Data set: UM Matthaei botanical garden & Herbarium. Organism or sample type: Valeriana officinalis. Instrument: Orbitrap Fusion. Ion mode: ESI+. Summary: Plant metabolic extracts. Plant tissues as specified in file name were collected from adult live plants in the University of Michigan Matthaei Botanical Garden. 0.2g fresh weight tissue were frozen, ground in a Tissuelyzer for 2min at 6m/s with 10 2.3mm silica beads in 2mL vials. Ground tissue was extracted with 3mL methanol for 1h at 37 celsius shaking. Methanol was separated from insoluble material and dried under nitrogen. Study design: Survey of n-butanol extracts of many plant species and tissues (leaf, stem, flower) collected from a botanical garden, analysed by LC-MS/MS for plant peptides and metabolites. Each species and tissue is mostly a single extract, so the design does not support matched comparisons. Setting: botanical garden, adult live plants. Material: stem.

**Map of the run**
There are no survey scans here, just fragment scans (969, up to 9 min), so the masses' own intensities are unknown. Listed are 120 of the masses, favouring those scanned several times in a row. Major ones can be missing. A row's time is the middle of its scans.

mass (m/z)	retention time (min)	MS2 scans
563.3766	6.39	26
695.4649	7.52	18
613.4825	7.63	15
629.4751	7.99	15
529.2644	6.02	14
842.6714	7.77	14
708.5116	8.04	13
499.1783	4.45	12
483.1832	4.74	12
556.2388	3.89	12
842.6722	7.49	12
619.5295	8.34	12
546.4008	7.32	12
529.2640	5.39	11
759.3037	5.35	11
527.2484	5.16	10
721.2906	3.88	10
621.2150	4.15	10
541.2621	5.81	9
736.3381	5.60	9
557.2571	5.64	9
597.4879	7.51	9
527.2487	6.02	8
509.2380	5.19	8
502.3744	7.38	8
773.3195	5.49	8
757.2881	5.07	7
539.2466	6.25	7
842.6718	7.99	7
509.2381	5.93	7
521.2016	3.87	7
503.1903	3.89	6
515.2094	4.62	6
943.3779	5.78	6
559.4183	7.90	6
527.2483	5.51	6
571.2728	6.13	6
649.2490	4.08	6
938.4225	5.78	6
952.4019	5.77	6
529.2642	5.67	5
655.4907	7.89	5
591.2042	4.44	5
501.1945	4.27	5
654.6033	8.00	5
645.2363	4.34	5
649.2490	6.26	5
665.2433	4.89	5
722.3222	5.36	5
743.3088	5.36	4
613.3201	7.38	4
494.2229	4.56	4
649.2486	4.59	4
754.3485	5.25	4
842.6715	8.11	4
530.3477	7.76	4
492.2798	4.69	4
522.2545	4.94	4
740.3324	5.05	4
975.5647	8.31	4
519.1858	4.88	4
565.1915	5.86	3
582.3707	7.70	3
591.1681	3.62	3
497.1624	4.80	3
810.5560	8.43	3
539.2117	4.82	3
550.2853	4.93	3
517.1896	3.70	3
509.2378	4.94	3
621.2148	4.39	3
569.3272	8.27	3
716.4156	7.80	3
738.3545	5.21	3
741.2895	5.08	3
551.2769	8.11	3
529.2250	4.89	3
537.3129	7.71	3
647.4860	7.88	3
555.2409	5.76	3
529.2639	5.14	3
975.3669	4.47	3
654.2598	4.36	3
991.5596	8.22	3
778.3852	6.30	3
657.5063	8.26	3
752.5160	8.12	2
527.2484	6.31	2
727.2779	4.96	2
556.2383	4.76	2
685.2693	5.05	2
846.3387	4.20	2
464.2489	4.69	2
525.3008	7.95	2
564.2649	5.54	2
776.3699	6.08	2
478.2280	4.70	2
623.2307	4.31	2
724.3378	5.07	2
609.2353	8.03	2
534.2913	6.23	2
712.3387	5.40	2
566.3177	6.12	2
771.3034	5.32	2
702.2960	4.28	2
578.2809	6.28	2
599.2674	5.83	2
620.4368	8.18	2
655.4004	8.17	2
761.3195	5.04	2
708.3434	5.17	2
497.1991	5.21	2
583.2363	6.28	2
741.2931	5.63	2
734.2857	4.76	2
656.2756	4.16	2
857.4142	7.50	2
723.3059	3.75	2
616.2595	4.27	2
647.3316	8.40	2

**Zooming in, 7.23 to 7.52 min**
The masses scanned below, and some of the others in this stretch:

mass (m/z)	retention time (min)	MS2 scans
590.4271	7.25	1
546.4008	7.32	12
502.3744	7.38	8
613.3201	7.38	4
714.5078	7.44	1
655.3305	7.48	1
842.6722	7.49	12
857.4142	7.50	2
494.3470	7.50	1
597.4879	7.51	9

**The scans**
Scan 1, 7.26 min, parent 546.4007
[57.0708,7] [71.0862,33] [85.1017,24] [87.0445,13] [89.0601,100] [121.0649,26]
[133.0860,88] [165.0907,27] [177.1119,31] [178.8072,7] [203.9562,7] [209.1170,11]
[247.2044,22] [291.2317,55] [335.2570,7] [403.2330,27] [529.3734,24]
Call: Tentatively CCCCCCCCCc1ccc(OCCOCCOCCOCCOCCOCCOCCO)cc1 or a related isomer (C29H52O8, [M+NH4]+). (p = 0.52). Class: Benzene and substituted derivatives.
Fragment ions:
57.0708 C4H9+
71.0862 C5H11+
85.1017 C6H13+
87.0445 C4H7O2+
121.0649 C8H9O+
165.0907 C10H13O2+
209.1170 C12H17O3+
291.2317 C19H31O2+
403.2330 C20H35O8+
529.3734 C29H53O8+ loss of NH3
Candidates for C29H52O8 [M+NH4]+, with the chance of each:
0.22 CCCCCCCCCc1ccc(OCCOCCOCCOCCOCCOCCOCCO)cc1
0.18 CCCCCCC(C)(C)c1ccc(OCCOCCOCCOCCOCCOCCOCCO)cc1
0.60 none of these

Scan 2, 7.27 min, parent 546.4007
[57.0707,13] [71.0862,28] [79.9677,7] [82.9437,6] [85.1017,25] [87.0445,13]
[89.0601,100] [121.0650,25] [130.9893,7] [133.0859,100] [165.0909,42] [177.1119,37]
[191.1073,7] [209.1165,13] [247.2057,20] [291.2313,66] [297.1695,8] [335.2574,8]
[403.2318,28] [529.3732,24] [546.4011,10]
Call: Tentatively CCCCCCCCCc1ccc(OCCOCCOCCOCCOCCOCCOCCO)cc1 or a related isomer (C29H52O8, [M+NH4]+). (p = 0.52). Class: Benzene and substituted derivatives.
Fragment ions:
57.0707 C4H9+
71.0862 C5H11+
85.1017 C6H13+
87.0445 C4H7O2+
121.0650 C8H9O+
165.0909 C10H13O2+
191.1073 C12H15O2+
209.1165 C12H17O3+
247.2057 C17H27O+
291.2313 C19H31O2+
297.1695 C16H25O5+
403.2318 C20H35O8+
529.3732 C29H53O8+ loss of NH3
546.4011 C29H56NO8+ (precursor)
Candidates for C29H52O8 [M+NH4]+, with the chance of each:
0.22 CCCCCCCCCc1ccc(OCCOCCOCCOCCOCCOCCOCCO)cc1
0.18 CCCCCCC(C)(C)c1ccc(OCCOCCOCCOCCOCCOCCOCCO)cc1
0.60 none of these

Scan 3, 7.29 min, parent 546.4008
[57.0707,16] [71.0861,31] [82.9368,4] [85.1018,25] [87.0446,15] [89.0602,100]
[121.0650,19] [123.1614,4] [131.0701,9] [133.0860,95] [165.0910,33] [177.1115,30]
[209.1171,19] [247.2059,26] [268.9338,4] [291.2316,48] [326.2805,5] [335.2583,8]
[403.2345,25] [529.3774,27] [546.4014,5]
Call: Tentatively CCCCCCCCCc1ccc(OCCOCCOCCOCCOCCOCCOCCO)cc1 or a related isomer (C29H52O8, [M+NH4]+). (p = 0.52). Class: Benzene and substituted derivatives.
Fragment ions:
57.0707 C4H9+
71.0861 C5H11+
85.1018 C6H13+
87.0446 C4H7O2+
121.0650 C8H9O+
131.0701 C6H11O3+
165.0910 C10H13O2+
209.1171 C12H17O3+
247.2059 C17H27O+
291.2316 C19H31O2+
403.2345 C20H35O8+
546.4014 C29H56NO8+ (precursor)
Candidates for C29H52O8 [M+NH4]+, with the chance of each:
0.22 CCCCCCCCCc1ccc(OCCOCCOCCOCCOCCOCCOCCO)cc1
0.18 CCCCCCC(C)(C)c1ccc(OCCOCCOCCOCCOCCOCCOCCO)cc1
0.60 none of these

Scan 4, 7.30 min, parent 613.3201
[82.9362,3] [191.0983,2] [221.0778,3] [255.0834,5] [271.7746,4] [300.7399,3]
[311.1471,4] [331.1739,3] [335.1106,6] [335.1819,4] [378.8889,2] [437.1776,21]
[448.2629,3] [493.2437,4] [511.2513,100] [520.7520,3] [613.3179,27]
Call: Candidate ion formulas, none certain: C29H50NaO12+, score 0.33.

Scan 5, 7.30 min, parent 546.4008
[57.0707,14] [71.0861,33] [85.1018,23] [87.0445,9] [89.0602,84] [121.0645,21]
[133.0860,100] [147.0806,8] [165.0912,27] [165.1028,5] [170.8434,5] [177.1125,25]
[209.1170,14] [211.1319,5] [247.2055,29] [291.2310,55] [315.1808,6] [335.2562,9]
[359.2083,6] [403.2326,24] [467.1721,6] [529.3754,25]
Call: Tentatively CCCCCCCCCc1ccc(OCCOCCOCCOCCOCCOCCOCCO)cc1 or a related isomer (C29H52O8, [M+NH4]+). (p = 0.52). Class: Benzene and substituted derivatives.
Fragment ions:
57.0707 C4H9+
71.0861 C5H11+
85.1018 C6H13+
87.0445 C4H7O2+
121.0645 C8H9O+
147.0806 C10H11O+
165.0912 C10H13O2+
209.1170 C12H17O3+
247.2055 C17H27O+
291.2310 C19H31O2+
315.1808 C16H27O6+
359.2083 C18H31O7+
403.2326 C20H35O8+
529.3754 C29H53O8+ loss of NH3
Candidates for C29H52O8 [M+NH4]+, with the chance of each:
0.22 CCCCCCCCCc1ccc(OCCOCCOCCOCCOCCOCCOCCO)cc1
0.18 CCCCCCC(C)(C)c1ccc(OCCOCCOCCOCCOCCOCCOCCO)cc1
0.60 none of these

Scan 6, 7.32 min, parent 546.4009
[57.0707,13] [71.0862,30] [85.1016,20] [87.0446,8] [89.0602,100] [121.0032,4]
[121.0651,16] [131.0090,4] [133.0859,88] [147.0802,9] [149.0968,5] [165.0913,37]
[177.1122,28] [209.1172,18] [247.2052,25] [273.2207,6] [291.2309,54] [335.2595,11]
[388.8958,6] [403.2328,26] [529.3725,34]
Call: Tentatively CCCCCCCCCc1ccc(OCCOCCOCCOCCOCCOCCOCCO)cc1 or a related isomer (C29H52O8, [M+NH4]+). (p = 0.52). Class: Benzene and substituted derivatives.
Fragment ions:
57.0707 C4H9+
71.0862 C5H11+
85.1016 C6H13+
87.0446 C4H7O2+
121.0651 C8H9O+
147.0802 C10H11O+
149.0968 C10H13O+
165.0913 C10H13O2+
209.1172 C12H17O3+
247.2052 C17H27O+
273.2207 C19H29O+
291.2309 C19H31O2+
403.2328 C20H35O8+
529.3725 C29H53O8+ loss of NH3
Candidates for C29H52O8 [M+NH4]+, with the chance of each:
0.22 CCCCCCCCCc1ccc(OCCOCCOCCOCCOCCOCCOCCO)cc1
0.18 CCCCCCC(C)(C)c1ccc(OCCOCCOCCOCCOCCOCCOCCO)cc1
0.60 none of these

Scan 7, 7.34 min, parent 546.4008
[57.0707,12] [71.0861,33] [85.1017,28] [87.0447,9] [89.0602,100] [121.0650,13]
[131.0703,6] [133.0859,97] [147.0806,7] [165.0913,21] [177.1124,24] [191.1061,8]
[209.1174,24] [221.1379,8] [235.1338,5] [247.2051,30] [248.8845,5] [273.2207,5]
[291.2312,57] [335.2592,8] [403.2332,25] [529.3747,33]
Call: Tentatively CCCCCCCCCc1ccc(OCCOCCOCCOCCOCCOCCOCCO)cc1 or a related isomer (C29H52O8, [M+NH4]+). (p = 0.52). Class: Benzene and substituted derivatives.
Fragment ions:
57.0707 C4H9+
71.0861 C5H11+
85.1017 C6H13+
87.0447 C4H7O2+
121.0650 C8H9O+
131.0703 C6H11O3+
147.0806 C10H11O+
165.0913 C10H13O2+
191.1061 C12H15O2+
209.1174 C12H17O3+
235.1338 C14H19O3+
247.2051 C17H27O+
273.2207 C19H29O+
291.2312 C19H31O2+
403.2332 C20H35O8+
529.3747 C29H53O8+ loss of NH3
Candidates for C29H52O8 [M+NH4]+, with the chance of each:
0.22 CCCCCCCCCc1ccc(OCCOCCOCCOCCOCCOCCOCCO)cc1
0.18 CCCCCCC(C)(C)c1ccc(OCCOCCOCCOCCOCCOCCOCCO)cc1
0.60 none of these

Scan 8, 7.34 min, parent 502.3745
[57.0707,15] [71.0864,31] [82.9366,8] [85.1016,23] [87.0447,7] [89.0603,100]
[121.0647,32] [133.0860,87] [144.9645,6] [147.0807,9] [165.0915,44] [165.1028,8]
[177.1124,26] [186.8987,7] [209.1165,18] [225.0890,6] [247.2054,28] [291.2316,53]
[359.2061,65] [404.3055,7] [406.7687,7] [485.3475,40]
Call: Ion C27H52NO7+, likely [M+NH4]+ of C27H48O7; structure open. (p = 0.97). Class: Benzene and substituted derivatives.
Fragment ions:
57.0707 C4H9+
71.0864 C5H11+
85.1016 C6H13+
87.0447 C4H7O2+
121.0647 C8H9O+
147.0807 C10H11O+
165.0915 C10H13O2+
209.1165 C12H17O3+
247.2054 C17H27O+
359.2061 C18H31O7+
485.3475 C27H49O7+ loss of NH3
Candidates for C27H48O7 [M+NH4]+, with the chance of each:
0.21 CCCCCCC(C)(C)c1ccc(OCCOCCOCCOCCOCCOCCO)cc1
0.14 CCCCCCCCCc1ccc(OCCOCCOCCOCCOCCOCCO)cc1
0.65 none of these

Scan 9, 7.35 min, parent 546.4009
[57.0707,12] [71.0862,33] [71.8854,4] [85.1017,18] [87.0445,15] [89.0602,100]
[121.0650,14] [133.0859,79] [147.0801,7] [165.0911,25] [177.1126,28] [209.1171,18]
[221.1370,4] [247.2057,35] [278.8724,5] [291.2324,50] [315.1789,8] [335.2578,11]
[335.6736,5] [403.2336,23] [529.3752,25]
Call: Tentatively CCCCCCCCCc1ccc(OCCOCCOCCOCCOCCOCCOCCO)cc1 or a related isomer (C29H52O8, [M+NH4]+). (p = 0.52). Class: Benzene and substituted derivatives.
Fragment ions:
57.0707 C4H9+
71.0862 C5H11+
85.1017 C6H13+
87.0445 C4H7O2+
121.0650 C8H9O+
147.0801 C10H11O+
165.0911 C10H13O2+
209.1171 C12H17O3+
247.2057 C17H27O+
291.2324 C19H31O2+
315.1789 C16H27O6+
403.2336 C20H35O8+
529.3752 C29H53O8+ loss of NH3
Candidates for C29H52O8 [M+NH4]+, with the chance of each:
0.22 CCCCCCCCCc1ccc(OCCOCCOCCOCCOCCOCCOCCO)cc1
0.18 CCCCCCC(C)(C)c1ccc(OCCOCCOCCOCCOCCOCCOCCO)cc1
0.60 none of these

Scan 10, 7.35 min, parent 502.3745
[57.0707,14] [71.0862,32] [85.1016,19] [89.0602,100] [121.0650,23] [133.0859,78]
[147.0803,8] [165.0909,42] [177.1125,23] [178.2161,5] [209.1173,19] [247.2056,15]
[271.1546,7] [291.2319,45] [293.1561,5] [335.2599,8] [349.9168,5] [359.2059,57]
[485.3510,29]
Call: Ion C27H52NO7+, likely [M+NH4]+ of C27H48O7; structure open. (p = 0.98). Class: Benzene and substituted derivatives.
Fragment ions:
57.0707 C4H9+
71.0862 C5H11+
85.1016 C6H13+
121.0650 C8H9O+
147.0803 C10H11O+
165.0909 C10H13O2+
209.1173 C12H17O3+
247.2056 C17H27O+
271.1546 C14H23O5+
359.2059 C18H31O7+
Candidates for C27H48O7 [M+NH4]+, with the chance of each:
0.21 CCCCCCC(C)(C)c1ccc(OCCOCCOCCOCCOCCOCCO)cc1
0.14 CCCCCCCCCc1ccc(OCCOCCOCCOCCOCCOCCO)cc1
0.65 none of these

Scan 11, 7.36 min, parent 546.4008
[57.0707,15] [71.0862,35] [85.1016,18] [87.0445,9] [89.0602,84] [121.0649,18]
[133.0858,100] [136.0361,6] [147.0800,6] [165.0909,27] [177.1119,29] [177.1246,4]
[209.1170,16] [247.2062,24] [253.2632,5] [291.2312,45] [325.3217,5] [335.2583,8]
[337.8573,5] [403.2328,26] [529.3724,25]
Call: Tentatively CCCCCCCCCc1ccc(OCCOCCOCCOCCOCCOCCOCCO)cc1 (C29H52O8, [M+NH4]+). (p = 0.55). Class: Phenol ethers.
Fragment ions:
57.0707 C4H9+
71.0862 C5H11+
85.1016 C6H13+
87.0445 C4H7O2+
121.0649 C8H9O+
147.0800 C10H11O+
165.0909 C10H13O2+
209.1170 C12H17O3+
247.2062 C17H27O+
291.2312 C19H31O2+
403.2328 C20H35O8+
529.3724 C29H53O8+ loss of NH3
Candidates for C29H52O8 [M+NH4]+, with the chance of each:
0.55 CCCCCCCCCc1ccc(OCCOCCOCCOCCOCCOCCOCCO)cc1
0.09 CCCCCCC(C)(C)c1ccc(OCCOCCOCCOCCOCCOCCOCCO)cc1
0.04 CCC(C)CCC(CC)c1ccc(OCCOCCOCCOCCOCCOCCOCCO)cc1
0.32 none of these

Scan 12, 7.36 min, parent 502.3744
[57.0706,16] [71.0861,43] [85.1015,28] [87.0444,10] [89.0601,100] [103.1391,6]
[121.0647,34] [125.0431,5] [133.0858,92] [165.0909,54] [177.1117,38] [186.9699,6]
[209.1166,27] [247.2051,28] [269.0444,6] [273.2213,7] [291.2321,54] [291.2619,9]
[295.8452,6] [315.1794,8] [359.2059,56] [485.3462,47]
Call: Ion C27H52NO7+, likely [M+NH4]+ of C27H48O7; structure open. (p = 0.97). Class: Benzene and substituted derivatives.
Fragment ions:
57.0706 C4H9+
71.0861 C5H11+
85.1015 C6H13+
87.0444 C4H7O2+
121.0647 C8H9O+
165.0909 C10H13O2+
209.1166 C12H17O3+
247.2051 C17H27O+
273.2213 C19H29O+
315.1794 C16H27O6+
359.2059 C18H31O7+
485.3462 C27H49O7+ loss of NH3
Candidates for C27H48O7 [M+NH4]+, with the chance of each:
0.21 CCCCCCC(C)(C)c1ccc(OCCOCCOCCOCCOCCOCCO)cc1
0.14 CCCCCCCCCc1ccc(OCCOCCOCCOCCOCCOCCO)cc1
0.65 none of these

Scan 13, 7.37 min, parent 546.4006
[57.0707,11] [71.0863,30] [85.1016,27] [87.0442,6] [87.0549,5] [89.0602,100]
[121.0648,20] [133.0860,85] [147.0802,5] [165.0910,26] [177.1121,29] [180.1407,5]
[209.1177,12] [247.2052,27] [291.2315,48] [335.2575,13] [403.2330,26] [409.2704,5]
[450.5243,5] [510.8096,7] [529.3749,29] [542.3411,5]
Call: Tentatively CCCCCCCCCc1ccc(OCCOCCOCCOCCOCCOCCOCCO)cc1 or a related isomer (C29H52O8, [M+NH4]+). (p = 0.52). Class: Benzene and substituted derivatives.
Fragment ions:
57.0707 C4H9+
71.0863 C5H11+
85.1016 C6H13+
87.0442 C4H7O2+
121.0648 C8H9O+
147.0802 C10H11O+
165.0910 C10H13O2+
209.1177 C12H17O3+
247.2052 C17H27O+
291.2315 C19H31O2+
403.2330 C20H35O8+
529.3749 C29H53O8+ loss of NH3
Candidates for C29H52O8 [M+NH4]+, with the chance of each:
0.22 CCCCCCCCCc1ccc(OCCOCCOCCOCCOCCOCCOCCO)cc1
0.18 CCCCCCC(C)(C)c1ccc(OCCOCCOCCOCCOCCOCCOCCO)cc1
0.60 none of these

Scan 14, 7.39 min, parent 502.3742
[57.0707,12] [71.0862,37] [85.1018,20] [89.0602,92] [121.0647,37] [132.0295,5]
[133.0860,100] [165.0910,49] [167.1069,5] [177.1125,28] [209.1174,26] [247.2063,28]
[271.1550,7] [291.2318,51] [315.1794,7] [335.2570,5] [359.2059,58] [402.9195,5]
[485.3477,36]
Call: Ion C27H52NO7+, likely [M+NH4]+ of C27H48O7; structure open. (p = 0.98). Class: Benzene and substituted derivatives.
Fragment ions:
57.0707 C4H9+
71.0862 C5H11+
85.1018 C6H13+
121.0647 C8H9O+
165.0910 C10H13O2+
167.1069 C10H15O2+
209.1174 C12H17O3+
247.2063 C17H27O+
271.1550 C14H23O5+
315.1794 C16H27O6+
359.2059 C18H31O7+
485.3477 C27H49O7+ loss of NH3
Candidates for C27H48O7 [M+NH4]+, with the chance of each:
0.21 CCCCCCC(C)(C)c1ccc(OCCOCCOCCOCCOCCOCCO)cc1
0.14 CCCCCCCCCc1ccc(OCCOCCOCCOCCOCCOCCO)cc1
0.65 none of these

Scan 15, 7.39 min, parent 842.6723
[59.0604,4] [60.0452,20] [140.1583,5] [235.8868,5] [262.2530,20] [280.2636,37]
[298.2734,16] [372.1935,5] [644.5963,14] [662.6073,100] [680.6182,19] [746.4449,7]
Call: A weak lead: HexCer 42:2;O4, C48H91NO10, [M+H]+. (p = 0.68).
Fragment ions:
60.0452 C2H6NO+
262.2530 C18H32N+
280.2636 C18H34NO+
298.2734 C18H36NO2+
644.5963 C42H78NO3+
662.6073 C42H80NO4+
680.6182 C42H82NO5+

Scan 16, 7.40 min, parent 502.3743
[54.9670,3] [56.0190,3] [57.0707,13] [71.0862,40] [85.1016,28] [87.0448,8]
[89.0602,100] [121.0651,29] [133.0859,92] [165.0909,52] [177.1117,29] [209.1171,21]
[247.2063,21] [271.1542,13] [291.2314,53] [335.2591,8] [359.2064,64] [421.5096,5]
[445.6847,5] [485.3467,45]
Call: Ion C27H52NO7+, likely [M+NH4]+ of C27H48O7; structure open. (p = 0.98). Class: Benzene and substituted derivatives.
Fragment ions:
57.0707 C4H9+
71.0862 C5H11+
85.1016 C6H13+
87.0448 C4H7O2+
121.0651 C8H9O+
165.0909 C10H13O2+
209.1171 C12H17O3+
247.2063 C17H27O+
271.1542 C14H23O5+
359.2064 C18H31O7+
485.3467 C27H49O7+ loss of NH3
Candidates for C27H48O7 [M+NH4]+, with the chance of each:
0.21 CCCCCCC(C)(C)c1ccc(OCCOCCOCCOCCOCCOCCO)cc1
0.14 CCCCCCCCCc1ccc(OCCOCCOCCOCCOCCOCCO)cc1
0.65 none of these

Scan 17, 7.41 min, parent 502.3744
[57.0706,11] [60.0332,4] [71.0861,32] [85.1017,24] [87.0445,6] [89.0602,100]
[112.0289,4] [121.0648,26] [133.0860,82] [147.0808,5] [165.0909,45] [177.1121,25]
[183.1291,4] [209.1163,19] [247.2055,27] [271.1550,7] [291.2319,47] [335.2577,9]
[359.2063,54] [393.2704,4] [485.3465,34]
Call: Ion C27H52NO7+, likely [M+NH4]+ of C27H48O7; structure open. (p = 0.98). Class: Benzene and substituted derivatives.
Fragment ions:
57.0706 C4H9+
71.0861 C5H11+
85.1017 C6H13+
87.0445 C4H7O2+
121.0648 C8H9O+
147.0808 C10H11O+
165.0909 C10H13O2+
247.2055 C17H27O+
271.1550 C14H23O5+
359.2063 C18H31O7+
485.3465 C27H49O7+ loss of NH3
Candidates for C27H48O7 [M+NH4]+, with the chance of each:
0.21 CCCCCCC(C)(C)c1ccc(OCCOCCOCCOCCOCCOCCO)cc1
0.14 CCCCCCCCCc1ccc(OCCOCCOCCOCCOCCOCCO)cc1
0.65 none of these

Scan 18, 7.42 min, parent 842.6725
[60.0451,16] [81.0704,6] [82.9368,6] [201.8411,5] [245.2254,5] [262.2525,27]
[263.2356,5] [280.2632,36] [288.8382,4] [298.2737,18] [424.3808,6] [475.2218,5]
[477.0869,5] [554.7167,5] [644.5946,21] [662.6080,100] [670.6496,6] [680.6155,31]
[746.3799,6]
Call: A weak lead: HexCer 42:2;O4, C48H91NO10, [M+H]+. (p = 0.68).
Fragment ions:
60.0451 C2H6NO+
81.0704 C6H9+
245.2254 C18H29+
262.2525 C18H32N+
280.2632 C18H34NO+
298.2737 C18H36NO2+
424.3808 C26H50NO3+
662.6080 C42H80NO4+
670.6496 C45H84NO2+

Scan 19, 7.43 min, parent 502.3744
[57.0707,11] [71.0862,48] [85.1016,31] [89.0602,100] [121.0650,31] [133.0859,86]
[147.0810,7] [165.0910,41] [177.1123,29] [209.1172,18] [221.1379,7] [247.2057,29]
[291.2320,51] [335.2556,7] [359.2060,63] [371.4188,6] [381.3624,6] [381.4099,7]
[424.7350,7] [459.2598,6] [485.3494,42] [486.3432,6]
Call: Ion C27H52NO7+, likely [M+NH4]+ of C27H48O7; structure open. (p = 0.97). Class: Benzene and substituted derivatives.
Fragment ions:
57.0707 C4H9+
71.0862 C5H11+
85.1016 C6H13+
121.0650 C8H9O+
147.0810 C10H11O+
165.0910 C10H13O2+
209.1172 C12H17O3+
247.2057 C17H27O+
359.2060 C18H31O7+
485.3494 C27H49O7+ loss of NH3
486.3432 C26H48NO7+ loss of CH4
Candidates for C27H48O7 [M+NH4]+, with the chance of each:
0.21 CCCCCCC(C)(C)c1ccc(OCCOCCOCCOCCOCCOCCO)cc1
0.14 CCCCCCCCCc1ccc(OCCOCCOCCOCCOCCOCCO)cc1
0.65 none of these

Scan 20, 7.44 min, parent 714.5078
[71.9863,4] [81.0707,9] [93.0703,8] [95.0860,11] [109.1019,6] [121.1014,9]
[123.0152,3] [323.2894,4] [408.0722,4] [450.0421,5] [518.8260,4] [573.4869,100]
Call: PE 34:3, C39H72NO8P, [M+H]+; phosphatidylethanolamine by its class-specific fragments.
Fragment ions:
81.0707 C6H9+
93.0703 C7H9+
95.0860 C7H11+
109.1019 C8H13+
121.1014 C9H13+
573.4869 C37H65O4+

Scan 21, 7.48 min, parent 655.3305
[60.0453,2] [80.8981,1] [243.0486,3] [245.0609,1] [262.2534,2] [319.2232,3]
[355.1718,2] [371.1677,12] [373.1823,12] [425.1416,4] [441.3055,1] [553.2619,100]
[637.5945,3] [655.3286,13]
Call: Best ion formula, uncertain: C31H52NaO13+. (p = 0.73).
Fragment ions:
371.1677 C16H28NaO8+
373.1823 C16H30NaO8+
425.1416 C18H26NaO10+
553.2619 C26H42NaO11+
655.3286 C31H52NaO13+ (precursor)

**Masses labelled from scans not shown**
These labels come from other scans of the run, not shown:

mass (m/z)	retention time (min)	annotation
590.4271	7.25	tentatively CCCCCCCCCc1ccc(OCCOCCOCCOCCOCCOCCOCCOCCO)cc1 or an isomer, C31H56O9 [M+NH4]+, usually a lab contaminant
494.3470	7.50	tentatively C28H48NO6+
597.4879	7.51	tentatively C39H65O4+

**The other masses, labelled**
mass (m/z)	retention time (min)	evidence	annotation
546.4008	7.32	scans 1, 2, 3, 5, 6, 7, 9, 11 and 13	tentatively CCCCCCCCCc1ccc(OCCOCCOCCOCCOCCOCCOCCO)cc1 or an isomer, C29H52O8 [M+NH4]+, usually a lab contaminant
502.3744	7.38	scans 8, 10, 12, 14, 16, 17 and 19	probably C27H48O7 [M+NH4]+
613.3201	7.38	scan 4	unassigned
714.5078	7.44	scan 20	PE 34:3, C39H72NO8P [M+H]+
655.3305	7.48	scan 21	tentatively C31H52NaO13+
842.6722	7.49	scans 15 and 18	tentatively HexCer 42:2;O4, C48H91NO10 [M+H]+
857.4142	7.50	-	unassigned